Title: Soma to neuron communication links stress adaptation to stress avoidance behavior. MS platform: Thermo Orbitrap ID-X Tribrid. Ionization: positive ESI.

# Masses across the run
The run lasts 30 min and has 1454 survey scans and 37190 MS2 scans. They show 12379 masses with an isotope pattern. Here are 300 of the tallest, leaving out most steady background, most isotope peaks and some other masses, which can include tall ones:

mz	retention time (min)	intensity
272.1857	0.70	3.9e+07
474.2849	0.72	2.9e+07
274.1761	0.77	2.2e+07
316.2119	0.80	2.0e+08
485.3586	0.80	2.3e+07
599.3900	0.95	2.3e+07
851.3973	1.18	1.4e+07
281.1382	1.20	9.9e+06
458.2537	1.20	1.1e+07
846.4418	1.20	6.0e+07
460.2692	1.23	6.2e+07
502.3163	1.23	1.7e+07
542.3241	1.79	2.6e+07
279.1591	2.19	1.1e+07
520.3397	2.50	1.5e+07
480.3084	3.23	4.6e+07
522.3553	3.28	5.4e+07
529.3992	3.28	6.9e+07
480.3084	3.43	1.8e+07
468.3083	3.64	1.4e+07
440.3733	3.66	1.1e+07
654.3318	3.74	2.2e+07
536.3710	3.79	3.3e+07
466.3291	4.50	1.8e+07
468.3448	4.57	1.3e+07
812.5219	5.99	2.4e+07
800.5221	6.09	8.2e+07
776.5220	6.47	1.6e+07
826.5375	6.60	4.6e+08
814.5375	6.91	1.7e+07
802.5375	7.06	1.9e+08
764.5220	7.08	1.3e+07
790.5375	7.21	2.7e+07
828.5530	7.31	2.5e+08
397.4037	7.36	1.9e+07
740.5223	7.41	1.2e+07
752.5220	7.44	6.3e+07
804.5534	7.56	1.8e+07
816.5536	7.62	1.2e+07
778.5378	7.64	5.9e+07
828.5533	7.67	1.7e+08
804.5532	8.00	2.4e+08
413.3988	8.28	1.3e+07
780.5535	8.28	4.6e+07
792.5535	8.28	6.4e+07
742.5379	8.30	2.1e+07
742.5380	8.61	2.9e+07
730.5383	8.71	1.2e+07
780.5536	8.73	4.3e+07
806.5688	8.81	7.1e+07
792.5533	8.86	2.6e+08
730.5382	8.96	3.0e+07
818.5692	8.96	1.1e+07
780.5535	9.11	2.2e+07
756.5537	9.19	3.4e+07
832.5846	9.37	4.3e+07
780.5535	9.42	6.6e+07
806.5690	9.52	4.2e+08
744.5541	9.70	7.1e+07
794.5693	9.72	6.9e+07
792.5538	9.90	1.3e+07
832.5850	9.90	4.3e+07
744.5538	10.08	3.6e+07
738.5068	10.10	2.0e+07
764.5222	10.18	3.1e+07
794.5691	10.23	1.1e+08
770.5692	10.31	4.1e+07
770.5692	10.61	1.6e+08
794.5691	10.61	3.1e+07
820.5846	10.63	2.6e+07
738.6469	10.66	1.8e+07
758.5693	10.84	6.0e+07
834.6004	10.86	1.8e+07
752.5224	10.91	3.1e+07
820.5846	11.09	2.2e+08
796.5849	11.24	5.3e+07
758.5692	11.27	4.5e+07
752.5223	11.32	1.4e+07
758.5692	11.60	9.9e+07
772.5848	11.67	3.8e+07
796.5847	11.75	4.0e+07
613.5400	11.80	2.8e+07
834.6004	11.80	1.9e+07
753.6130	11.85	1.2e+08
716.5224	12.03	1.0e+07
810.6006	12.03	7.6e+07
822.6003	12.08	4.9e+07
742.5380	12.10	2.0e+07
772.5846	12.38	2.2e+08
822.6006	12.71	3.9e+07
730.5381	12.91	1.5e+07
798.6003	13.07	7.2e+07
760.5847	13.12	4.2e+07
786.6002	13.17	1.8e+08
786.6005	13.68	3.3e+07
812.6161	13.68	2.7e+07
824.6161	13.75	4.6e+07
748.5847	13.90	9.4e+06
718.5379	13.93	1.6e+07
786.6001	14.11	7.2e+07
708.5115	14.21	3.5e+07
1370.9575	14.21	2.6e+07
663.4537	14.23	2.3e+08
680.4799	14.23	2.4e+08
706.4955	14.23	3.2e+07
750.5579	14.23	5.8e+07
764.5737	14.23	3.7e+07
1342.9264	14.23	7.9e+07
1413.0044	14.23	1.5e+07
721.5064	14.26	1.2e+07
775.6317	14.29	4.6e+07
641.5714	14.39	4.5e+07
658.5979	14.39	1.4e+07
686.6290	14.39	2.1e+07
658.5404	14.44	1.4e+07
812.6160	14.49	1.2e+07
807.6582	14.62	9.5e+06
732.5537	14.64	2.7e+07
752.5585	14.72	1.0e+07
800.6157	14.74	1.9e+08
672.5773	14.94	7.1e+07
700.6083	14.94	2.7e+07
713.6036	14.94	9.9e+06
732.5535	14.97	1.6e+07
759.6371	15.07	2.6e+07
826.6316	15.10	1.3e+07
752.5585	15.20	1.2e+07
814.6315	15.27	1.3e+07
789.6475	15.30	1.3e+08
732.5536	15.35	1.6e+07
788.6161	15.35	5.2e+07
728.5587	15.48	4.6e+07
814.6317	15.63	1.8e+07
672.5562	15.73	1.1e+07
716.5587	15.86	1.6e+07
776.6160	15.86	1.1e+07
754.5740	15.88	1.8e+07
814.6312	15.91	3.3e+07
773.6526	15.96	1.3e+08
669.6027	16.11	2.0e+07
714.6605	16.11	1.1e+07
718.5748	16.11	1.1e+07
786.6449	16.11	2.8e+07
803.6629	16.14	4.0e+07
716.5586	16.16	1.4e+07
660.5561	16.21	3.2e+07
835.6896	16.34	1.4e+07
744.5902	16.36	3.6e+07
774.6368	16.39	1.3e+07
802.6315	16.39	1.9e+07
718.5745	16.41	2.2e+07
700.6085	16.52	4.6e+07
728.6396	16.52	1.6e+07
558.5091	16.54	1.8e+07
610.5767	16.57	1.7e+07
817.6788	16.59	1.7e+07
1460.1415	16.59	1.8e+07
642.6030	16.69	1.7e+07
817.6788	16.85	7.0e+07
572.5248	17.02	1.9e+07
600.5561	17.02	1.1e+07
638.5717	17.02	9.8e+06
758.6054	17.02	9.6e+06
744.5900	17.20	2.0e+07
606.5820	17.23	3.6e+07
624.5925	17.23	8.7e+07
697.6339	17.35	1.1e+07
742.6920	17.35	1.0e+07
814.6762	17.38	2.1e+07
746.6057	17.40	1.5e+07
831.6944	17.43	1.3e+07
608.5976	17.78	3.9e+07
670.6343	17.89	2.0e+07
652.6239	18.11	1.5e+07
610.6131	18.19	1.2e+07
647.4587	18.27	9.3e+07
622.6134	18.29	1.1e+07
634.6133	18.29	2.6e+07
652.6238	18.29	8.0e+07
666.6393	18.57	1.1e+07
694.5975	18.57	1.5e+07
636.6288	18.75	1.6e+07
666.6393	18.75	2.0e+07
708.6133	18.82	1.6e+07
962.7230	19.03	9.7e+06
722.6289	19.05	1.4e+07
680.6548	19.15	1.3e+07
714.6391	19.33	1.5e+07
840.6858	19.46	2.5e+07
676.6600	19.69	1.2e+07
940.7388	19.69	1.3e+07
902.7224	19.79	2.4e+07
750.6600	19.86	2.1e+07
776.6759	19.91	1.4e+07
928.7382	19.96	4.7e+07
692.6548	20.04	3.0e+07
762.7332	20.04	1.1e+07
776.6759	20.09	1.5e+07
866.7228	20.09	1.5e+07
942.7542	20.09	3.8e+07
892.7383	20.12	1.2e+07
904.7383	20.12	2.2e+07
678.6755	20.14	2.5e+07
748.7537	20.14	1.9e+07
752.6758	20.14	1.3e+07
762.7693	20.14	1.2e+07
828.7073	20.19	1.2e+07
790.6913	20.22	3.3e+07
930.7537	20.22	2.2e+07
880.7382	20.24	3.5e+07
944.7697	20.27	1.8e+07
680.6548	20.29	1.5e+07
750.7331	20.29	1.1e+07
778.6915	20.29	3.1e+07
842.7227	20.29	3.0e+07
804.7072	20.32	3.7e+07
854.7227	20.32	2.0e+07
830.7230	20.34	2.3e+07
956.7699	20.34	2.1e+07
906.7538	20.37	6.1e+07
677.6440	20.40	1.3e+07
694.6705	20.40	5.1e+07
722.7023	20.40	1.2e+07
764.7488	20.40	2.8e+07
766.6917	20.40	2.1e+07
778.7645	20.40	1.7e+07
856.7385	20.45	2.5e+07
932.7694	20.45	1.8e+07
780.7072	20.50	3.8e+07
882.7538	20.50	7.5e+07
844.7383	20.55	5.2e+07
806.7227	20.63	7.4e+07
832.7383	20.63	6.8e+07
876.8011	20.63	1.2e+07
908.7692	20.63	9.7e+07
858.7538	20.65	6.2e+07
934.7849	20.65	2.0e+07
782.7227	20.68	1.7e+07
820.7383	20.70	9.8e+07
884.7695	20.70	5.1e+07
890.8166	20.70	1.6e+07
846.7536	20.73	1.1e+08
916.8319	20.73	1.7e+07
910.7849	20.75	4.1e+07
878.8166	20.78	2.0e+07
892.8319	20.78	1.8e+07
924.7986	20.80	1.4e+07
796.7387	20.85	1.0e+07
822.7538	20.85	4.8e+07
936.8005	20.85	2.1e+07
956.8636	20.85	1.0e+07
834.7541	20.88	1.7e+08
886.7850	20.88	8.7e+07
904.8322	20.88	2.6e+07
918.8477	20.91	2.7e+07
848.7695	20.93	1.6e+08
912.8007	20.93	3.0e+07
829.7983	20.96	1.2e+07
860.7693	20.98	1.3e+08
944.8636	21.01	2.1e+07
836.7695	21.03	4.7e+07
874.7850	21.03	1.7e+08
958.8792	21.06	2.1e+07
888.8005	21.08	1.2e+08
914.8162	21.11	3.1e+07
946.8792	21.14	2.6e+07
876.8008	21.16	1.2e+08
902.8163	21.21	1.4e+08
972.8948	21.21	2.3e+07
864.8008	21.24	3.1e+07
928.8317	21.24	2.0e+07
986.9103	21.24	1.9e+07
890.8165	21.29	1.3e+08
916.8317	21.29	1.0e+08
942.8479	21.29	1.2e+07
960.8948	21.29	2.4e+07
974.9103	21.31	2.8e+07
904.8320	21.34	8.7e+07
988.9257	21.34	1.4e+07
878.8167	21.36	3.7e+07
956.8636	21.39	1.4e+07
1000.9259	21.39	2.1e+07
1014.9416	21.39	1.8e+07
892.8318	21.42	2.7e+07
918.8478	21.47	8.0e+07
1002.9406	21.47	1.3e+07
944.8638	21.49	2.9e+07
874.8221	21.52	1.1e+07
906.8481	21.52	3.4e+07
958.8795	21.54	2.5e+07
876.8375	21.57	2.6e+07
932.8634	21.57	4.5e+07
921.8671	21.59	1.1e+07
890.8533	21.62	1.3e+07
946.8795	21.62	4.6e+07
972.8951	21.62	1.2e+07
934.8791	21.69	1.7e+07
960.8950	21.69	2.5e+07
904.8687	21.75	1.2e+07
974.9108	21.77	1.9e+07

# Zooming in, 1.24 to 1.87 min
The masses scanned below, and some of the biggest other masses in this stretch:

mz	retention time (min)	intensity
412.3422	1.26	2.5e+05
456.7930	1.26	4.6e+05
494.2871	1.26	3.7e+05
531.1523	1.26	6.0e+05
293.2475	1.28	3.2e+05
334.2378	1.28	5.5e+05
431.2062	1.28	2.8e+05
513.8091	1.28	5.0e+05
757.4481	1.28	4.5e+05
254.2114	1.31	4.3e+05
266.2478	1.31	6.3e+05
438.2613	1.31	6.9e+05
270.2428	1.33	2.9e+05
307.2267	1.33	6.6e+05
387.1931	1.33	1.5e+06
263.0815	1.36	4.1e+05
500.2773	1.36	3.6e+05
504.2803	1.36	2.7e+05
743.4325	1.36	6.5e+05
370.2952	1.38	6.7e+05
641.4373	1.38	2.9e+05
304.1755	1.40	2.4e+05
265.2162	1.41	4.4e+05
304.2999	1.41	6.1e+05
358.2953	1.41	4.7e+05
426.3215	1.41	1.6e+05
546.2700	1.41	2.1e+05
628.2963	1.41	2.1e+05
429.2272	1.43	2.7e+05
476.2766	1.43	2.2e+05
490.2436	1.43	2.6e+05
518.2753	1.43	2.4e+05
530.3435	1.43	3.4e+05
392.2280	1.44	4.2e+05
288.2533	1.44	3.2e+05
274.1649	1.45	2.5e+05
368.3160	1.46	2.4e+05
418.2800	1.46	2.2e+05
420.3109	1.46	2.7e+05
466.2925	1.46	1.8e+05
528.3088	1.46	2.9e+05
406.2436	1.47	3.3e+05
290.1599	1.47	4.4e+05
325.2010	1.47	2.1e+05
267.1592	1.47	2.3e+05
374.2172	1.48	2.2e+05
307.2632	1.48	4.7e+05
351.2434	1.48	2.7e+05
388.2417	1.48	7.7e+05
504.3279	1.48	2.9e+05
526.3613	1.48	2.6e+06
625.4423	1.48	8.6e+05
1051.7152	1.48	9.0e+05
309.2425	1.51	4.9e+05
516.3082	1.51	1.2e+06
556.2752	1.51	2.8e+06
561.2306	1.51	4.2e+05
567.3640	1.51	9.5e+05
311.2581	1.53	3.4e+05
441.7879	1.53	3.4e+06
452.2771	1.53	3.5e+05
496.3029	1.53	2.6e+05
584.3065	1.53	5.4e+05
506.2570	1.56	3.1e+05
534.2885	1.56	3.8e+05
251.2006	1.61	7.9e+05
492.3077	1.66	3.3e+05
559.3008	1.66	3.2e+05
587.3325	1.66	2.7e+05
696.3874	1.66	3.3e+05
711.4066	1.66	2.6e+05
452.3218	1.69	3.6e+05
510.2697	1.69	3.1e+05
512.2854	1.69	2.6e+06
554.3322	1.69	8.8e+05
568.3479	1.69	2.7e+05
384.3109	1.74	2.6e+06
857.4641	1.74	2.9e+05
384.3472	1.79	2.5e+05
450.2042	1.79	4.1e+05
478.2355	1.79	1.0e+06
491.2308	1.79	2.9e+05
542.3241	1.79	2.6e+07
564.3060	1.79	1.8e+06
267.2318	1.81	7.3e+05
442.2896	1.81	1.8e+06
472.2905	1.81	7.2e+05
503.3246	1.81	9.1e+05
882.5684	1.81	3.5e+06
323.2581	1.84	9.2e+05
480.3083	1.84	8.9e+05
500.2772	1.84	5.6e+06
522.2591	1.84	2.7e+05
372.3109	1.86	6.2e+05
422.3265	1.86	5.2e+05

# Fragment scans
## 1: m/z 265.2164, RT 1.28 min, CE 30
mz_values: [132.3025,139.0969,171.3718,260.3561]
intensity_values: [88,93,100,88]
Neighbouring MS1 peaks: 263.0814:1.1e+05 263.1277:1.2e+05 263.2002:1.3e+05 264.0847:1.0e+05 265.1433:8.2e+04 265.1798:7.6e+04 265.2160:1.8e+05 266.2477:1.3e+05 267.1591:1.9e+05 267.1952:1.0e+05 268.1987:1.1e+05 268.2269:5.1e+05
Ion formula probably C17H29O2+. This scan alone may not settle the call. Some main peaks are unassigned, so the spectrum may be mixed.

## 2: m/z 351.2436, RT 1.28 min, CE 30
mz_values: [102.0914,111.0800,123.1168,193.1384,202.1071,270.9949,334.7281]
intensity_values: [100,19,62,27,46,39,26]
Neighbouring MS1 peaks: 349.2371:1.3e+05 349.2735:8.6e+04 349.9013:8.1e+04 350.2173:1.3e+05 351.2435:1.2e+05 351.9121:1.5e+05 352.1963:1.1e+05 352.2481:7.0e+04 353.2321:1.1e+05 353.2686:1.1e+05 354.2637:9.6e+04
By mass alone: 123.1168 C9H15+, 111.0800 C7H11O+, 102.0914 C5H12NO+. The spectrum may be mixed.

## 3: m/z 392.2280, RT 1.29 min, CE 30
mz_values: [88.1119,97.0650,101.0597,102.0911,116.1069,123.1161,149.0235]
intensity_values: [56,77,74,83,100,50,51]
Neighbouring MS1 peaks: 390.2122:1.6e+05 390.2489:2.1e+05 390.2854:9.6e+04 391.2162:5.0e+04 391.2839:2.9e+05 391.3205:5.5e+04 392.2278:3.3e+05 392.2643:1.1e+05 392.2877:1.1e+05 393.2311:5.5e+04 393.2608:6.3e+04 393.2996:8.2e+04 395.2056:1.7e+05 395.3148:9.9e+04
Ion formula probably C18H34NO8+. (p = 0.74).
Peak assignments:
149.0235 C8H5O3+
123.1161 C9H15+
116.1069 C6H14NO+
102.0911 C5H12NO+
101.0597 C5H9O2+
97.0650 C6H9O+
88.1119 C5H14N+

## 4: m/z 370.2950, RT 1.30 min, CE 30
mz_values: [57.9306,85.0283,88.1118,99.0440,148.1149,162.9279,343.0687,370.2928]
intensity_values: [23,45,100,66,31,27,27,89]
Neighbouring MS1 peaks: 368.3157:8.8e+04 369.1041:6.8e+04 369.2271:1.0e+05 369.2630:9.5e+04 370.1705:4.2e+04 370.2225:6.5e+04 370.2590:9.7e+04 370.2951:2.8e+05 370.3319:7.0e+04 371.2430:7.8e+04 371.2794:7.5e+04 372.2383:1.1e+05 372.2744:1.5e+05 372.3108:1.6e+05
Composition C21H40NO4+; not identified further. (p = 0.94).
Peak assignments:
370.2928 C21H40NO4+ (precursor)
99.0440 C5H7O2+
88.1118 C5H14N+
85.0283 C4H5O2+

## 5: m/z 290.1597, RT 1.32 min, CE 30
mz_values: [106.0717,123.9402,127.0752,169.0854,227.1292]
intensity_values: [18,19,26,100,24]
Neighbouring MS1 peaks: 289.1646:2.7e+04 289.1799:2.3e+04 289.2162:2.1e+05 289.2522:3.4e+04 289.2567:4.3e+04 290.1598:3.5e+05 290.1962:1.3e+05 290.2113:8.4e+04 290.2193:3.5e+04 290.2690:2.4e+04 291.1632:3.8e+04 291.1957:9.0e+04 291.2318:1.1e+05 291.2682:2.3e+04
Ion formula probably C13H24NO6+. (p = 0.86).
Structure candidates for C13H23NO6 [M+H]+, most likely first:
diethyl 2-[(2S)-4-methyl-1-nitropentan-2-yl]propanedioate, CCOC(=O)C(C(=O)OCC)C(CC(C)C)C[N+](=O)[O-], p=0.26
not listed, p=0.74
Peak assignments:
169.0854 C9H13O3+
127.0752 C7H11O2+

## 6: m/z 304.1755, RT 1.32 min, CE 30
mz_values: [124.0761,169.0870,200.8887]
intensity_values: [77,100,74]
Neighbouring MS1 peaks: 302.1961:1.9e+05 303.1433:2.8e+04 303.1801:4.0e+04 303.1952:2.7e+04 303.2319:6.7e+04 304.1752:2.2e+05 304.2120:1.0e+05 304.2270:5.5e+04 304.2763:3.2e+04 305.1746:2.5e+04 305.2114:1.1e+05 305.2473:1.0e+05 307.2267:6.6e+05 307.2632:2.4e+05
Ion formula probably C14H26NO6+. This scan alone may not settle the call.

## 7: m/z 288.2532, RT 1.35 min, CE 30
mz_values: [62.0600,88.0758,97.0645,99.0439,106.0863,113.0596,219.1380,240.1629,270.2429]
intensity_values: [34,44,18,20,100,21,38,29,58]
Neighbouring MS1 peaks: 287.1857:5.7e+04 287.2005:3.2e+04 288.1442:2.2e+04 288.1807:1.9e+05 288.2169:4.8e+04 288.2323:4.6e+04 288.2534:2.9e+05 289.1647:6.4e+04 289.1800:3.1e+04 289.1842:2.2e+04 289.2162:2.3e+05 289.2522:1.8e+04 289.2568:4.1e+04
Lauryl diethanolamide, CCCCCCCCCCCC(=O)N(CCO)CCO or a close isomer (C16H33NO3, [M+H]+). (p = 0.96).
Peak assignments:
270.2429 C16H32NO2+
113.0596 C6H9O2+
106.0863 C4H12NO2+
99.0439 C5H7O2+
97.0645 C6H9O+
88.0758 C4H10NO+
62.0600 C2H8NO+

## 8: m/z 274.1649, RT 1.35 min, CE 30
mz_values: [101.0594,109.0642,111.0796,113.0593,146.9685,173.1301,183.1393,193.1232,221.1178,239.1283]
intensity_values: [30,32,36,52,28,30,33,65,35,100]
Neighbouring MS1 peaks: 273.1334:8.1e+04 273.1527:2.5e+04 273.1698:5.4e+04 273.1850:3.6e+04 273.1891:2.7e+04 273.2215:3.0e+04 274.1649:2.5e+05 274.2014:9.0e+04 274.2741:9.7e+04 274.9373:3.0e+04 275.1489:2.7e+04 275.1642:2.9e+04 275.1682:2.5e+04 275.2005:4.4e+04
Ion C13H24NO5+, likely [M+NH4]+ of C13H20O5; structure open. (p = 0.92).
Peak assignments:
239.1283 C13H19O4+
221.1178 C13H17O3+
113.0593 C6H9O2+
111.0796 C7H11O+
109.0642 C7H9O+
101.0594 C5H9O2+

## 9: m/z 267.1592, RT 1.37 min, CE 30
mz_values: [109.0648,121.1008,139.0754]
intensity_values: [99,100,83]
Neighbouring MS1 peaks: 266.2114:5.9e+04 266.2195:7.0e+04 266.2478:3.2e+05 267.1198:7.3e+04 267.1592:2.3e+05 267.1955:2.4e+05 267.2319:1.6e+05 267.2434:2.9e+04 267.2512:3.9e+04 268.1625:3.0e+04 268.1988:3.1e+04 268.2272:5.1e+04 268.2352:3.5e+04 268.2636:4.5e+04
Composition C15H23O4+; not identified further. (p = 0.98).
Peak assignments:
139.0754 C8H11O2+
121.1008 C9H13+
109.0648 C7H9O+

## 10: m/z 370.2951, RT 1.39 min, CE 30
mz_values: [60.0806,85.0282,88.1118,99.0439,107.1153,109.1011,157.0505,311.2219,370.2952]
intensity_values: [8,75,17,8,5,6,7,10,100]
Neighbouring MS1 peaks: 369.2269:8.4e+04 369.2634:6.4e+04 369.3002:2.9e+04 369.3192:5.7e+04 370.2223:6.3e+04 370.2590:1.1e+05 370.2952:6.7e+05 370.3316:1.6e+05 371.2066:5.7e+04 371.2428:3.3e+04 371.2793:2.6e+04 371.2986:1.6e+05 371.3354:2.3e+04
CAR 14:1, C21H39NO4, [M+H]+; acylcarnitine by its class-specific fragments.
Peak assignments:
370.2952 C21H40NO4+ (precursor)
311.2219 C18H31O4+
109.1011 C8H13+
99.0439 C5H7O2+
88.1118 C5H14N+
85.0282 C4H5O2+
60.0806 C3H10N+

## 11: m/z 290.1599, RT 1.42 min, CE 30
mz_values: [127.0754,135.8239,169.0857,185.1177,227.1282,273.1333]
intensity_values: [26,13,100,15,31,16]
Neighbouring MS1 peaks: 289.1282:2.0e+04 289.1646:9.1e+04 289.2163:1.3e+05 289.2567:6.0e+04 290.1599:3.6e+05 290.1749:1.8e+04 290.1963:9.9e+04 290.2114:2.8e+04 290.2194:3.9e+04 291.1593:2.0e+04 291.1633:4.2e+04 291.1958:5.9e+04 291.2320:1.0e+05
Ion C13H24NO6+, likely [M+NH4]+ of C13H20O6; structure open. (p = 0.82).
Peak assignments:
273.1333 C13H21O6+
227.1282 C12H19O4+
185.1177 C10H17O3+
169.0857 C9H13O3+
127.0754 C7H11O2+

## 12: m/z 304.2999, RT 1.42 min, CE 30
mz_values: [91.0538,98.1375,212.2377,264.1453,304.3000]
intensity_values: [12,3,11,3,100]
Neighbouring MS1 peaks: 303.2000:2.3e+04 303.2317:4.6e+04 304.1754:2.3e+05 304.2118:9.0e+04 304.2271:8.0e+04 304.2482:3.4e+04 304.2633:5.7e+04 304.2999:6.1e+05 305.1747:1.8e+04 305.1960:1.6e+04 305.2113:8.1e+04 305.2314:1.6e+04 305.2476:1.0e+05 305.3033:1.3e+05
Composition C21H38N+; not identified further. (p = 1.00).
Peak assignments:
304.3000 C21H38N+ (precursor)
212.2377 C14H30N+
91.0538 C7H7+

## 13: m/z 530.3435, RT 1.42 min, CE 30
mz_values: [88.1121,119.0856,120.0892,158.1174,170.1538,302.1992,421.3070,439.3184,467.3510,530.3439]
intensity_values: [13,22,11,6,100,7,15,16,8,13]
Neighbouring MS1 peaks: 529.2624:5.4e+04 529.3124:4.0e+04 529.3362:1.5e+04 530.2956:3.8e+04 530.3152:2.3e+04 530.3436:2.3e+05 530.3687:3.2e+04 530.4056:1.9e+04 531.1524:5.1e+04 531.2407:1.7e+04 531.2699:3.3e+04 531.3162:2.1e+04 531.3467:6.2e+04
By mass alone: 170.1538 C10H20NO+, 158.1174 C8H16NO2+, 119.0856 C9H11+, 88.1121 C5H14N+.

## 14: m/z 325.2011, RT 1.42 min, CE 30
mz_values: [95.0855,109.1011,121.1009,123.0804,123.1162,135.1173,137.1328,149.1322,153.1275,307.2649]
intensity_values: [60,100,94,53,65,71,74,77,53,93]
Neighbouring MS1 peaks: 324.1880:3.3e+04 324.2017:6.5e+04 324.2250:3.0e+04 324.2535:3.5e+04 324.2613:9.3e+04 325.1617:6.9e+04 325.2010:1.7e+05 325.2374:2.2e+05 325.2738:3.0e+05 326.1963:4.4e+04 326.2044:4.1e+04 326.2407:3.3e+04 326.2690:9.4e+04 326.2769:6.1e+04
Ion C18H29O5+, likely [M+H]+ of C18H28O5; structure open. This scan alone may not settle the call. (p = 0.73) The spectrum may be mixed.
Structure candidates for C18H28O5 [M+H]+, most likely first:
Hymeglusin, CC(=CC(=O)O)C=C(C)CC(C)CCCCC1OC(=O)C1CO, p=0.21
CC(C)=CCCC(C)=CCCC(C)=CCOC(C(=O)O)C(=O)O, p=0.05
CC1CCC(O)(C(C)C)C2C=C(COC(=O)CC(=O)O)CCC12, p=0.03
not listed, p=0.71
Peak assignments:
153.1275 C10H17O+
149.1322 C11H17+
137.1328 C10H17+
135.1173 C10H15+
123.1162 C9H15+
123.0804 C8H11O+
121.1009 C9H13+
109.1011 C8H13+
95.0855 C7H11+

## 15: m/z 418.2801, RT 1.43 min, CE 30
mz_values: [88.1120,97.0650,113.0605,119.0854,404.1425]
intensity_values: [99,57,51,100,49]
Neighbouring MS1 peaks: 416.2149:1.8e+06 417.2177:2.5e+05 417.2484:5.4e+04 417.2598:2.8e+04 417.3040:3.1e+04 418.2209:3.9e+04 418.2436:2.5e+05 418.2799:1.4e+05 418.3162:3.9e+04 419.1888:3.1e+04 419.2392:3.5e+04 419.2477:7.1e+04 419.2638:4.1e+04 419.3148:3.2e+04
Ion formula probably C21H40NO7+. This scan alone may not settle the call. (p = 0.73) The spectrum may be mixed.
Peak assignments:
119.0854 C9H11+
97.0650 C6H9O+
88.1120 C5H14N+

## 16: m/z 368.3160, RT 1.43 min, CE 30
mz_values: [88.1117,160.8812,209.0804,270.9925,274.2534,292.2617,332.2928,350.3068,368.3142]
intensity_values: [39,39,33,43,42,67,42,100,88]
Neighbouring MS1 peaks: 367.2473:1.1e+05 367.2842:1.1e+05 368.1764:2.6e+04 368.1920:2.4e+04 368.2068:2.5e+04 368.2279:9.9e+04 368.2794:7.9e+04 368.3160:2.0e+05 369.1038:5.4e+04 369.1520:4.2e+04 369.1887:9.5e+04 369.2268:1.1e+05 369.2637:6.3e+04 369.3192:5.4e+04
Ion formula probably C22H42NO3+. This scan alone may not settle the call. The spectrum may be mixed.

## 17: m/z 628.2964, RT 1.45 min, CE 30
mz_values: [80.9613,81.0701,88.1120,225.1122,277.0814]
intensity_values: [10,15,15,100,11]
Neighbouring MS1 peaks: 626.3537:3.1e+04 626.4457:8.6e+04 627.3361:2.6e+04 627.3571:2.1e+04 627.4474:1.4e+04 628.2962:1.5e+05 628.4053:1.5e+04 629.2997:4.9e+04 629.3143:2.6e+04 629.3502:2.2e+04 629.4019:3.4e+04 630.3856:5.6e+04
By mass alone: 88.1120 C5H14N+, 81.0701 C6H9+.

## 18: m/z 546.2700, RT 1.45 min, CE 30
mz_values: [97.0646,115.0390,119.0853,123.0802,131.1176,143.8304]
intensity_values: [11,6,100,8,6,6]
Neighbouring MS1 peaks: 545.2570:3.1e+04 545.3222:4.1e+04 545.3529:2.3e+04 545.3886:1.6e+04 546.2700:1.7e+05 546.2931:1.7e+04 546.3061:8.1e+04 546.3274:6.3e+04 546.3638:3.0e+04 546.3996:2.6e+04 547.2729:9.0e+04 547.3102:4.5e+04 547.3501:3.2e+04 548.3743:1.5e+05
By mass alone: 131.1176 C6H15N2O+, 123.0802 C8H11O+, 119.0853 C9H11+, 115.0390 C5H7O3+, 97.0646 C6H9O+. The spectrum may be mixed.

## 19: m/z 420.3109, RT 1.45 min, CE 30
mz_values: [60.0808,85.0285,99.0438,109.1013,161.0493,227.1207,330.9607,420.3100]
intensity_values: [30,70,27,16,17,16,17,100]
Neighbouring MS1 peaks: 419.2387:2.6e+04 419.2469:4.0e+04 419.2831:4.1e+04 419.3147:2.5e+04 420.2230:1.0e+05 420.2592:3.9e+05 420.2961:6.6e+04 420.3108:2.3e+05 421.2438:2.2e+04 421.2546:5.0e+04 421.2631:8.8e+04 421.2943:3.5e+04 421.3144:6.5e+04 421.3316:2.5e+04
Ion formula probably C25H42NO4+. (p = 0.75) The spectrum may be mixed.
Peak assignments:
420.3100 C25H42NO4+ (precursor)
109.1013 C8H13+
99.0438 C5H7O2+
85.0285 C4H5O2+
60.0808 C3H10N+

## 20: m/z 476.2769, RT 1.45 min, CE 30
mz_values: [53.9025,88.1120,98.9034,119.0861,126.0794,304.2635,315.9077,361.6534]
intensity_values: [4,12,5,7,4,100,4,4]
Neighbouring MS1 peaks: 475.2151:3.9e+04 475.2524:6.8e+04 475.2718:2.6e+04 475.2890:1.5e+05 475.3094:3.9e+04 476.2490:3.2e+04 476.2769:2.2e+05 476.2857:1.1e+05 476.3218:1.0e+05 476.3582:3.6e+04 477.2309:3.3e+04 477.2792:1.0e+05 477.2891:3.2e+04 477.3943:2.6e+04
Ion formula probably C23H43NO7P+. This scan alone may not settle the call. (p = 0.70) The spectrum may be mixed.
Structure candidates for C23H42NO7P [M+H]+, most likely first:
GP-NAE 18:3, CCC=CCC=CCC=CCCCCCCCC(=O)NCCOP(=O)(O)OCC(O)CO, p=0.29
not listed, p=0.71
Peak assignments:
304.2635 C20H34NO+
119.0861 C9H11+
88.1120 C5H14N+

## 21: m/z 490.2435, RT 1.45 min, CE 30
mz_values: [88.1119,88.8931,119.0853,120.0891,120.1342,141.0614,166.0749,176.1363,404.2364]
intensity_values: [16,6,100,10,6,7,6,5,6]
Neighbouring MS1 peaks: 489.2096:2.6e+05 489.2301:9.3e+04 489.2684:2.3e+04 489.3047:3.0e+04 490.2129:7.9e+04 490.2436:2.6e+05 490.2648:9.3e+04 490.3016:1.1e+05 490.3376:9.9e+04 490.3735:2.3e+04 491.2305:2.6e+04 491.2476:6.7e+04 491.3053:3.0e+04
By mass alone: 119.0853 C9H11+, 88.1119 C5H14N+. The spectrum may be mixed.

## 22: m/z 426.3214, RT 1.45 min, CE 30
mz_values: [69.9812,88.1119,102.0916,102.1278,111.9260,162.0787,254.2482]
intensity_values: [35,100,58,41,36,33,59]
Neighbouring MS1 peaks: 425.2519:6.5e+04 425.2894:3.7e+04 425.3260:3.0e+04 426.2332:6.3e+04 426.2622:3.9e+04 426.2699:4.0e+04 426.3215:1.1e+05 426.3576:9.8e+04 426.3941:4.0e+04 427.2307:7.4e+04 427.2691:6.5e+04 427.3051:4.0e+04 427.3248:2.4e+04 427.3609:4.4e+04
Ion formula probably C24H44NO5+. This scan alone may not settle the call. (p = 0.89) The spectrum may be mixed.
Peak assignments:
254.2482 C16H32NO+
102.1278 C6H16N+
102.0916 C5H12NO+
88.1119 C5H14N+

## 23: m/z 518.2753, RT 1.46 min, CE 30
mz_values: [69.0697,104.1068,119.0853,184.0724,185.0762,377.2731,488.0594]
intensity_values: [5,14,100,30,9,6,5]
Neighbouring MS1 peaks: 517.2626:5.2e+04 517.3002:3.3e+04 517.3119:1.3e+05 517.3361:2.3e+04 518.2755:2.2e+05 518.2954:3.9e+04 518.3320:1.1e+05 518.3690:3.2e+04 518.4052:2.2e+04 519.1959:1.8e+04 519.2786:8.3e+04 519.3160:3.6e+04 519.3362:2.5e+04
By mass alone: 119.0853 C9H11+, 104.1068 C5H14NO+, 69.0697 C5H9+. The spectrum may be mixed.

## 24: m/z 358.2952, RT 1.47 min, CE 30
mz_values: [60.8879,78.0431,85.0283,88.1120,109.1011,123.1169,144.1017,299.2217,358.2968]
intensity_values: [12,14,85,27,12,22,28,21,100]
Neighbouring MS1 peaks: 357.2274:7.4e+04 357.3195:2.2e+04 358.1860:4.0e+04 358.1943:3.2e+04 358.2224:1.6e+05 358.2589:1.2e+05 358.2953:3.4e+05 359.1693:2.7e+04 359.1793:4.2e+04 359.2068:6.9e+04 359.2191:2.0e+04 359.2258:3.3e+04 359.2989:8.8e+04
Ranked ion formulas (unconfirmed): C20H40NO4+ 0.93. Under C20H40NO4+: peaks explained: 299.2217 C17H31O4+, 144.1017 C7H14NO2+, 123.1169 C9H15+, 109.1011 C8H13+, 88.1120 C5H14N+, 85.0283 C4H5O2+. The spectrum may be mixed.

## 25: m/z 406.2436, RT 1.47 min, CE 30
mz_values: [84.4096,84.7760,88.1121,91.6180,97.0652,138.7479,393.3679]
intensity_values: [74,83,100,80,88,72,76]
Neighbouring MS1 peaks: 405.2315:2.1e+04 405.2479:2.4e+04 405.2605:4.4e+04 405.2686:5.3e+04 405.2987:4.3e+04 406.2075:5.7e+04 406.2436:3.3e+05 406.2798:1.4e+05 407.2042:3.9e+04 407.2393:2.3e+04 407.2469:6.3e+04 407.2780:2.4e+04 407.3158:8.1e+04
Ion formula probably C19H36NO8+. This scan alone may not settle the call. Some main peaks are unassigned, so the spectrum may be mixed.

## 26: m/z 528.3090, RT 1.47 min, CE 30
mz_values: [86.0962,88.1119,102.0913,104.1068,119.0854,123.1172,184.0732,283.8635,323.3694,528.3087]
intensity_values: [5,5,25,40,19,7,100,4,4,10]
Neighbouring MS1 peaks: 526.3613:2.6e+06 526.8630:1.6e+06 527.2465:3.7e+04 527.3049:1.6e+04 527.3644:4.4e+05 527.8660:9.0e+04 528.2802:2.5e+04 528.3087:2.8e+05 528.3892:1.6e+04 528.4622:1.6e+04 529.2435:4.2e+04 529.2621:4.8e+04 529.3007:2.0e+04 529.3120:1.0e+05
Fragments are those of a lysophosphatidylcholine. Mass fits LPC 19:5, C27H46NO7P, as [M+H]+.
Peak assignments:
528.3087 C27H47NO7P+ (precursor)
184.0732 C5H15NO4P+
123.1172 C9H15+
119.0854 C9H11+
104.1068 C5H14NO+
102.0913 C5H12NO+
88.1119 C5H14N+
86.0962 C5H12N+

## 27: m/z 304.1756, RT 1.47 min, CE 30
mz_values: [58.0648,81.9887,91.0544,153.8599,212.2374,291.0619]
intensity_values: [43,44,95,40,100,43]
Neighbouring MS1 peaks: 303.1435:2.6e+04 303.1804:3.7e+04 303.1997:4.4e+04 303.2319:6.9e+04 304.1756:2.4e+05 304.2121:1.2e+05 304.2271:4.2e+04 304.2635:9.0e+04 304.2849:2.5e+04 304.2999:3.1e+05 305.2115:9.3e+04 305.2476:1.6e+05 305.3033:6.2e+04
Ion formula probably C14H26NO6+. This scan alone may not settle the call. The spectrum may be mixed.

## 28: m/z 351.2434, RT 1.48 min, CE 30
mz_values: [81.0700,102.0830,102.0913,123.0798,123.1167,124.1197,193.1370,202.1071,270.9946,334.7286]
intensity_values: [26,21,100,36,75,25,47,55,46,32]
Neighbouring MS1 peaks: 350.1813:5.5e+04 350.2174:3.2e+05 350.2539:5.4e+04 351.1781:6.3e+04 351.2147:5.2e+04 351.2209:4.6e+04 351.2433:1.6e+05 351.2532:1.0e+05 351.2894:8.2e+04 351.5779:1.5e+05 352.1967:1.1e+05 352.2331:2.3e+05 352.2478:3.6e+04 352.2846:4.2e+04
By mass alone: 123.1167 C9H15+, 123.0798 C8H11O+, 102.0913 C5H12NO+, 81.0700 C6H9+. The spectrum may be mixed.

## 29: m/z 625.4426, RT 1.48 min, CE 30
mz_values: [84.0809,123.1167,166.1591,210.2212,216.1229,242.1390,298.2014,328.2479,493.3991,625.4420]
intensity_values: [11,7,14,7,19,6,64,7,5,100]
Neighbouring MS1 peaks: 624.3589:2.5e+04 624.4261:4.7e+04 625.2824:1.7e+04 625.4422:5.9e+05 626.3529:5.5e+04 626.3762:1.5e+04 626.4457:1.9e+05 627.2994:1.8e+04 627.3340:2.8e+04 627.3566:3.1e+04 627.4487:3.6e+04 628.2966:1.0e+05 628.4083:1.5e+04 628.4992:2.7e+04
Ranked ion formulas (unconfirmed): C34H61N2O8+ 0.56. Under C34H61N2O8+: assigned ions: 493.3991 C29H53N2O4+, 328.2479 C18H34NO4+, 298.2014 C16H28NO4+, 242.1390 C12H20NO4+, 216.1229 C10H18NO4+, 210.2212 C14H28N+, 166.1591 C11H20N+, 123.1167 C9H15+, 84.0809 C5H10N+.

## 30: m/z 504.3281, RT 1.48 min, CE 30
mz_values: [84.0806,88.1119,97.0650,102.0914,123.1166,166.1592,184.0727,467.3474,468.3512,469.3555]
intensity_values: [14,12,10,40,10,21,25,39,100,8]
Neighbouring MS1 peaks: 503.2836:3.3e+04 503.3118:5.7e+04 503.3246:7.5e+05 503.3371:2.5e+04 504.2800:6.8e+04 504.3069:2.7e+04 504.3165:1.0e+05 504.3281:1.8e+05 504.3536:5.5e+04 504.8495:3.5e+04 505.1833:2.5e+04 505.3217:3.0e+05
Precursor loses HCl to 468.3512. By mass alone: 166.1592 C11H20N+, 123.1166 C9H15+, 102.0914 C5H12NO+, 97.0650 C6H9O+, 88.1119 C5H14N+, 84.0806 C5H10N+. The spectrum may be mixed.

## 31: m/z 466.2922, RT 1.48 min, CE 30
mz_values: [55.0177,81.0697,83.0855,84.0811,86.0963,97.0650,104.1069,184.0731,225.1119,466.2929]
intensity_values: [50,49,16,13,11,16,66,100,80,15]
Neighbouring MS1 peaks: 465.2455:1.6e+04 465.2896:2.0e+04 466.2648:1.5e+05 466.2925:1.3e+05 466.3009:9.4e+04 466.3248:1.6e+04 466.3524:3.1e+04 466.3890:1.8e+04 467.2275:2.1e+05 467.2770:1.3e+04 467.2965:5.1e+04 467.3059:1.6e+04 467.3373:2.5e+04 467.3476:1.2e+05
Tentatively the lipid LPC 14:1 (C22H44NO7P, [M+H]+). (p = 0.63) The spectrum may be mixed.
Peak assignments:
466.2929 C22H45NO7P+ (precursor)
225.1119 C12H17O4+
184.0731 C5H15NO4P+
104.1069 C5H14NO+
97.0650 C6H9O+
86.0963 C5H12N+
84.0811 C5H10N+
83.0855 C6H11+
81.0697 C6H9+
55.0177 C3H3O+

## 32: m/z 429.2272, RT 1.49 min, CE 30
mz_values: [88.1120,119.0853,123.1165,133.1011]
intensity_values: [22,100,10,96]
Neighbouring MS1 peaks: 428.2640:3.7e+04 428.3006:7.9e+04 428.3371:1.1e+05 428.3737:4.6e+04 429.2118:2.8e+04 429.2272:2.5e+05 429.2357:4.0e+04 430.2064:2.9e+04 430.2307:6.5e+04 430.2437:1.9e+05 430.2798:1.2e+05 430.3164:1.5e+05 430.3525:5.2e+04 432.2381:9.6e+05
Ion formula probably C25H33O6+. (p = 0.89).
Peak assignments:
133.1011 C10H13+
123.1165 C9H15+
119.0853 C9H11+

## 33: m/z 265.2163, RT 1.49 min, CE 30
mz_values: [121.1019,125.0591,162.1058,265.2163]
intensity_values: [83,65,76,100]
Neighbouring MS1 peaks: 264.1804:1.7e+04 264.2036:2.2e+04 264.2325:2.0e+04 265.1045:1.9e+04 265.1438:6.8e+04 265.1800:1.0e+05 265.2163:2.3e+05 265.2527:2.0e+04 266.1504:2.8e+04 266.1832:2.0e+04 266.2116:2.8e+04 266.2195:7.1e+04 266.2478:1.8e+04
Ion formula probably C17H29O2+. This scan alone may not settle the call. (p = 0.83).
Peak assignments:
265.2163 C17H29O2+ (precursor)
125.0591 C7H9O2+
121.1019 C9H13+

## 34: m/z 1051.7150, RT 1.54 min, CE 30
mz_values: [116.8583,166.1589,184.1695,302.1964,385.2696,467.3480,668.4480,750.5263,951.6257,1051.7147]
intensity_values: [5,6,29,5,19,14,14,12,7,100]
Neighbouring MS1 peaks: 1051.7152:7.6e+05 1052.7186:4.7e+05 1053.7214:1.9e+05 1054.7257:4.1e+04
By mass alone: 166.1589 C11H20N+.

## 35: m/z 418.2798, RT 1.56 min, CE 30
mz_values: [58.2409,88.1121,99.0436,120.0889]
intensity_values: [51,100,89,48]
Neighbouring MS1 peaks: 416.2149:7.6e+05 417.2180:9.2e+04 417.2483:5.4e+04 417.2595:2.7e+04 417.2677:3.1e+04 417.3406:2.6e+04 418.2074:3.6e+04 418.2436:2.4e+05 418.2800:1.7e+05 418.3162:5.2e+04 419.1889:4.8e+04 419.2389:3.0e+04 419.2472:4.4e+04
Ion formula probably C21H40NO7+. This scan alone may not settle the call. (p = 0.73) The spectrum may be mixed.
Peak assignments:
99.0436 C5H7O2+
88.1121 C5H14N+

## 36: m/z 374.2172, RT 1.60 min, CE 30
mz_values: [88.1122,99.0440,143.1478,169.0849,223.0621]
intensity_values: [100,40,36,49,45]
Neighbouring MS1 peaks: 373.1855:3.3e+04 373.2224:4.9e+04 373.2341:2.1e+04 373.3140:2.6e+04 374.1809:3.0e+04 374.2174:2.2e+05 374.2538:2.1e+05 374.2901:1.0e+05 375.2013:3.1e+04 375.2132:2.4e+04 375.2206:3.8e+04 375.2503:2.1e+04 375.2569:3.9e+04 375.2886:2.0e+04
Ion formula probably C18H32NO7+. (p = 0.85) The spectrum may be mixed.
Peak assignments:
169.0849 C9H13O3+
99.0440 C5H7O2+
88.1122 C5H14N+

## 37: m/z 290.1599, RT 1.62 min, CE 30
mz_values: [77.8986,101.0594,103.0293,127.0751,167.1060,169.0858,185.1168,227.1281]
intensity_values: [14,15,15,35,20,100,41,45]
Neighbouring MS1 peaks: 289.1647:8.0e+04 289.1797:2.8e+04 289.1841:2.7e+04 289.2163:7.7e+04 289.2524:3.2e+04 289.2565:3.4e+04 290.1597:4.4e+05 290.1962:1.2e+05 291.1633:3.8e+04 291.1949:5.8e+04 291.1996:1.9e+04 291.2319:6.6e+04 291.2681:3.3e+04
Ion C13H24NO6+, likely [M+NH4]+ of C13H20O6; structure open. (p = 0.85).
Peak assignments:
227.1281 C12H19O4+
185.1168 C10H17O3+
169.0858 C9H13O3+
167.1060 C10H15O2+
127.0751 C7H11O2+
101.0594 C5H9O2+

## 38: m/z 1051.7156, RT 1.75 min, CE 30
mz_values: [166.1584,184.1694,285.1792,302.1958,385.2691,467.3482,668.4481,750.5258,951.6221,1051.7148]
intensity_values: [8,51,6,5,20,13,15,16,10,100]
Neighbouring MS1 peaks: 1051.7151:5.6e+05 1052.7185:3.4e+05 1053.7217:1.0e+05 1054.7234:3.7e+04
By mass alone: 166.1584 C11H20N+.

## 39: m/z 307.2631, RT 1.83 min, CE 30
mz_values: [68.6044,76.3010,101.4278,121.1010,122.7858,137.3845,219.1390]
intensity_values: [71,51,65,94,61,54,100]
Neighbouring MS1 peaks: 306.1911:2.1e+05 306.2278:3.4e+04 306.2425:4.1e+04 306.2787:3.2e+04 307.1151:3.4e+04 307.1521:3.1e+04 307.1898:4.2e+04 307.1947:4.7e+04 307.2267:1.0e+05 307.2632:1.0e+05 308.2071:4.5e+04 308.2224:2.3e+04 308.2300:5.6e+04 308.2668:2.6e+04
Composition C20H35O2+; not identified further. This scan alone may not settle the call. Some main peaks are unassigned, so the spectrum may be mixed. The spectrum may be mixed.

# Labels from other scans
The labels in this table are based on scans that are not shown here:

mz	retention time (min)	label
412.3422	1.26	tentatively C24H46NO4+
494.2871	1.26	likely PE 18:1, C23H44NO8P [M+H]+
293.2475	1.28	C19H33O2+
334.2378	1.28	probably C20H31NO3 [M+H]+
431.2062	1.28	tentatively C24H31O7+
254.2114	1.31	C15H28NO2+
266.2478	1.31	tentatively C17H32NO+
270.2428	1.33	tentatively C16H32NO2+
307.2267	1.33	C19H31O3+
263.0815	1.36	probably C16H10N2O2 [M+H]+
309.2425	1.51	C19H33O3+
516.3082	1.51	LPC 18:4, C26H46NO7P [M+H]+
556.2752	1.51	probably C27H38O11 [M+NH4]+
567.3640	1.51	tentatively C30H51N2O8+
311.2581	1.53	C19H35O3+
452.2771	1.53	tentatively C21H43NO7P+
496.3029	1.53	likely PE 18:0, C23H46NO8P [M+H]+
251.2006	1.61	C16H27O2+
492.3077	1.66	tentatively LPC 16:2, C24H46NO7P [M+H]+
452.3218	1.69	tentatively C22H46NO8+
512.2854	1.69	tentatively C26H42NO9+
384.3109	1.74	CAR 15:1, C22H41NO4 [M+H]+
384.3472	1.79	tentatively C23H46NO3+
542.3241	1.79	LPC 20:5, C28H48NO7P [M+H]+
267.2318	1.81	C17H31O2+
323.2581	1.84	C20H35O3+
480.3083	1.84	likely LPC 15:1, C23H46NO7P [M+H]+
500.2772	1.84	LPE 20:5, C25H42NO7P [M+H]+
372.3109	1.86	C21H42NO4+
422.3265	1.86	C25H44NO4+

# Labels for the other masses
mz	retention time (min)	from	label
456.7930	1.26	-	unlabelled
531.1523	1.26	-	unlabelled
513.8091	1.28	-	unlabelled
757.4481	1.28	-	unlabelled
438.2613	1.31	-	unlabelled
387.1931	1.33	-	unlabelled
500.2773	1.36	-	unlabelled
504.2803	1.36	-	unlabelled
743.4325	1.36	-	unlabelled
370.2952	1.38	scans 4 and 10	CAR 14:1, C21H39NO4 [M+H]+
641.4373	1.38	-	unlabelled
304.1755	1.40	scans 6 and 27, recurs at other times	tentatively C14H26NO6+ (perhaps background, or a peak's tail)
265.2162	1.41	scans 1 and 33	tentatively C17H29O2+ (the spectrum may be mixed)
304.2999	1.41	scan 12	C21H38N+
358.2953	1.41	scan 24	unlabelled
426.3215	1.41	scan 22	tentatively C24H44NO5+ (the spectrum may be mixed)
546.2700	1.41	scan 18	unlabelled
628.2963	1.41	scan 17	unlabelled
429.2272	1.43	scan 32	tentatively C25H33O6+
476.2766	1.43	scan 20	tentatively C23H43NO7P+ (the spectrum may be mixed)
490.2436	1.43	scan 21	unlabelled
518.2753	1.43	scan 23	unlabelled
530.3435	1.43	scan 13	unlabelled
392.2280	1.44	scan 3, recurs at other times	tentatively C18H34NO8+ (perhaps background, or a peak's tail)
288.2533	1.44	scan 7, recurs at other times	Lauryl diethanolamide or an isomer, C16H33NO3 [M+H]+, usually a lab contaminant (perhaps background, or a peak's tail)
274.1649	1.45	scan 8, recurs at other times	probably C13H20O5 [M+NH4]+ (perhaps background, or a peak's tail)
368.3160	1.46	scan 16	tentatively C22H42NO3+ (the spectrum may be mixed)
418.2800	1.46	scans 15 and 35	tentatively C21H40NO7+ (the spectrum may be mixed)
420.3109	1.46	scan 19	tentatively C25H42NO4+ (the spectrum may be mixed)
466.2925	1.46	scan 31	tentatively LPC 14:1, C22H44NO7P [M+H]+ (the spectrum may be mixed)
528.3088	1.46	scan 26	LPC 19:5, C27H46NO7P [M+H]+
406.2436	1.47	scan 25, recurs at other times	tentatively C19H36NO8+ (the spectrum may be mixed) (perhaps background, or a peak's tail)
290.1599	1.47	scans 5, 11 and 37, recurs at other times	probably C13H20O6 [M+NH4]+ (perhaps background, or a peak's tail)
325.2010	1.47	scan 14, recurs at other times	probably C18H28O5 [M+H]+ (the spectrum may be mixed) (perhaps background, or a peak's tail)
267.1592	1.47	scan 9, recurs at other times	C15H23O4+ (perhaps background, or a peak's tail)
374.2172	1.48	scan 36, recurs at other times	tentatively C18H32NO7+ (the spectrum may be mixed) (perhaps background, or a peak's tail)
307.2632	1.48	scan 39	probably C20H35O2+ (the spectrum may be mixed)
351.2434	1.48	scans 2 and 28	unlabelled
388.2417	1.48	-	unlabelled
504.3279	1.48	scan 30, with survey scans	probably an isotope peak of 503.3246
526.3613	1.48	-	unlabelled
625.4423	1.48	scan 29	unlabelled
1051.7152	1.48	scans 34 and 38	unlabelled
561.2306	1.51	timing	probably [M+Na]+ of the molecule that gives 556.2752 (C27H38O11)
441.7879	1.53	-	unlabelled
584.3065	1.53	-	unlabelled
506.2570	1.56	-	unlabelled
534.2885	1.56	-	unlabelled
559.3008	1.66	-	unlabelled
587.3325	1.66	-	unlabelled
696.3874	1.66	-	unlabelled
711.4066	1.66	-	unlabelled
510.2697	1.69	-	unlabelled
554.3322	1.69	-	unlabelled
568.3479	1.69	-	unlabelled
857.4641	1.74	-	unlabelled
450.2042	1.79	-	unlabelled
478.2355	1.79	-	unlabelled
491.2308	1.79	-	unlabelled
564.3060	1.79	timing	probably [M+Na]+ of the molecule that gives 542.3241 (LPC 20:5)
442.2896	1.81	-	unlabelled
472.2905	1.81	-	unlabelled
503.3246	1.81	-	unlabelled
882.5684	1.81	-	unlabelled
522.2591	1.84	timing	probably [M+Na]+ of the molecule that gives 500.2772 (LPE 20:5)

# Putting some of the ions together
- At 1.51 min, 2 masses probably come from one molecule, C27H38O11: 556.2752 [M+NH4]+ and 561.2306 [M+Na]+.
- At 1.79 min, 2 masses probably come from one molecule, LPC 20:5 (C28H48NO7P): 542.3241 [M+H]+ and 564.3060 [M+Na]+.
- At 1.84 min, 2 masses probably come from one molecule, LPE 20:5 (C25H42NO7P): 500.2772 [M+H]+ and 522.2591 [M+Na]+.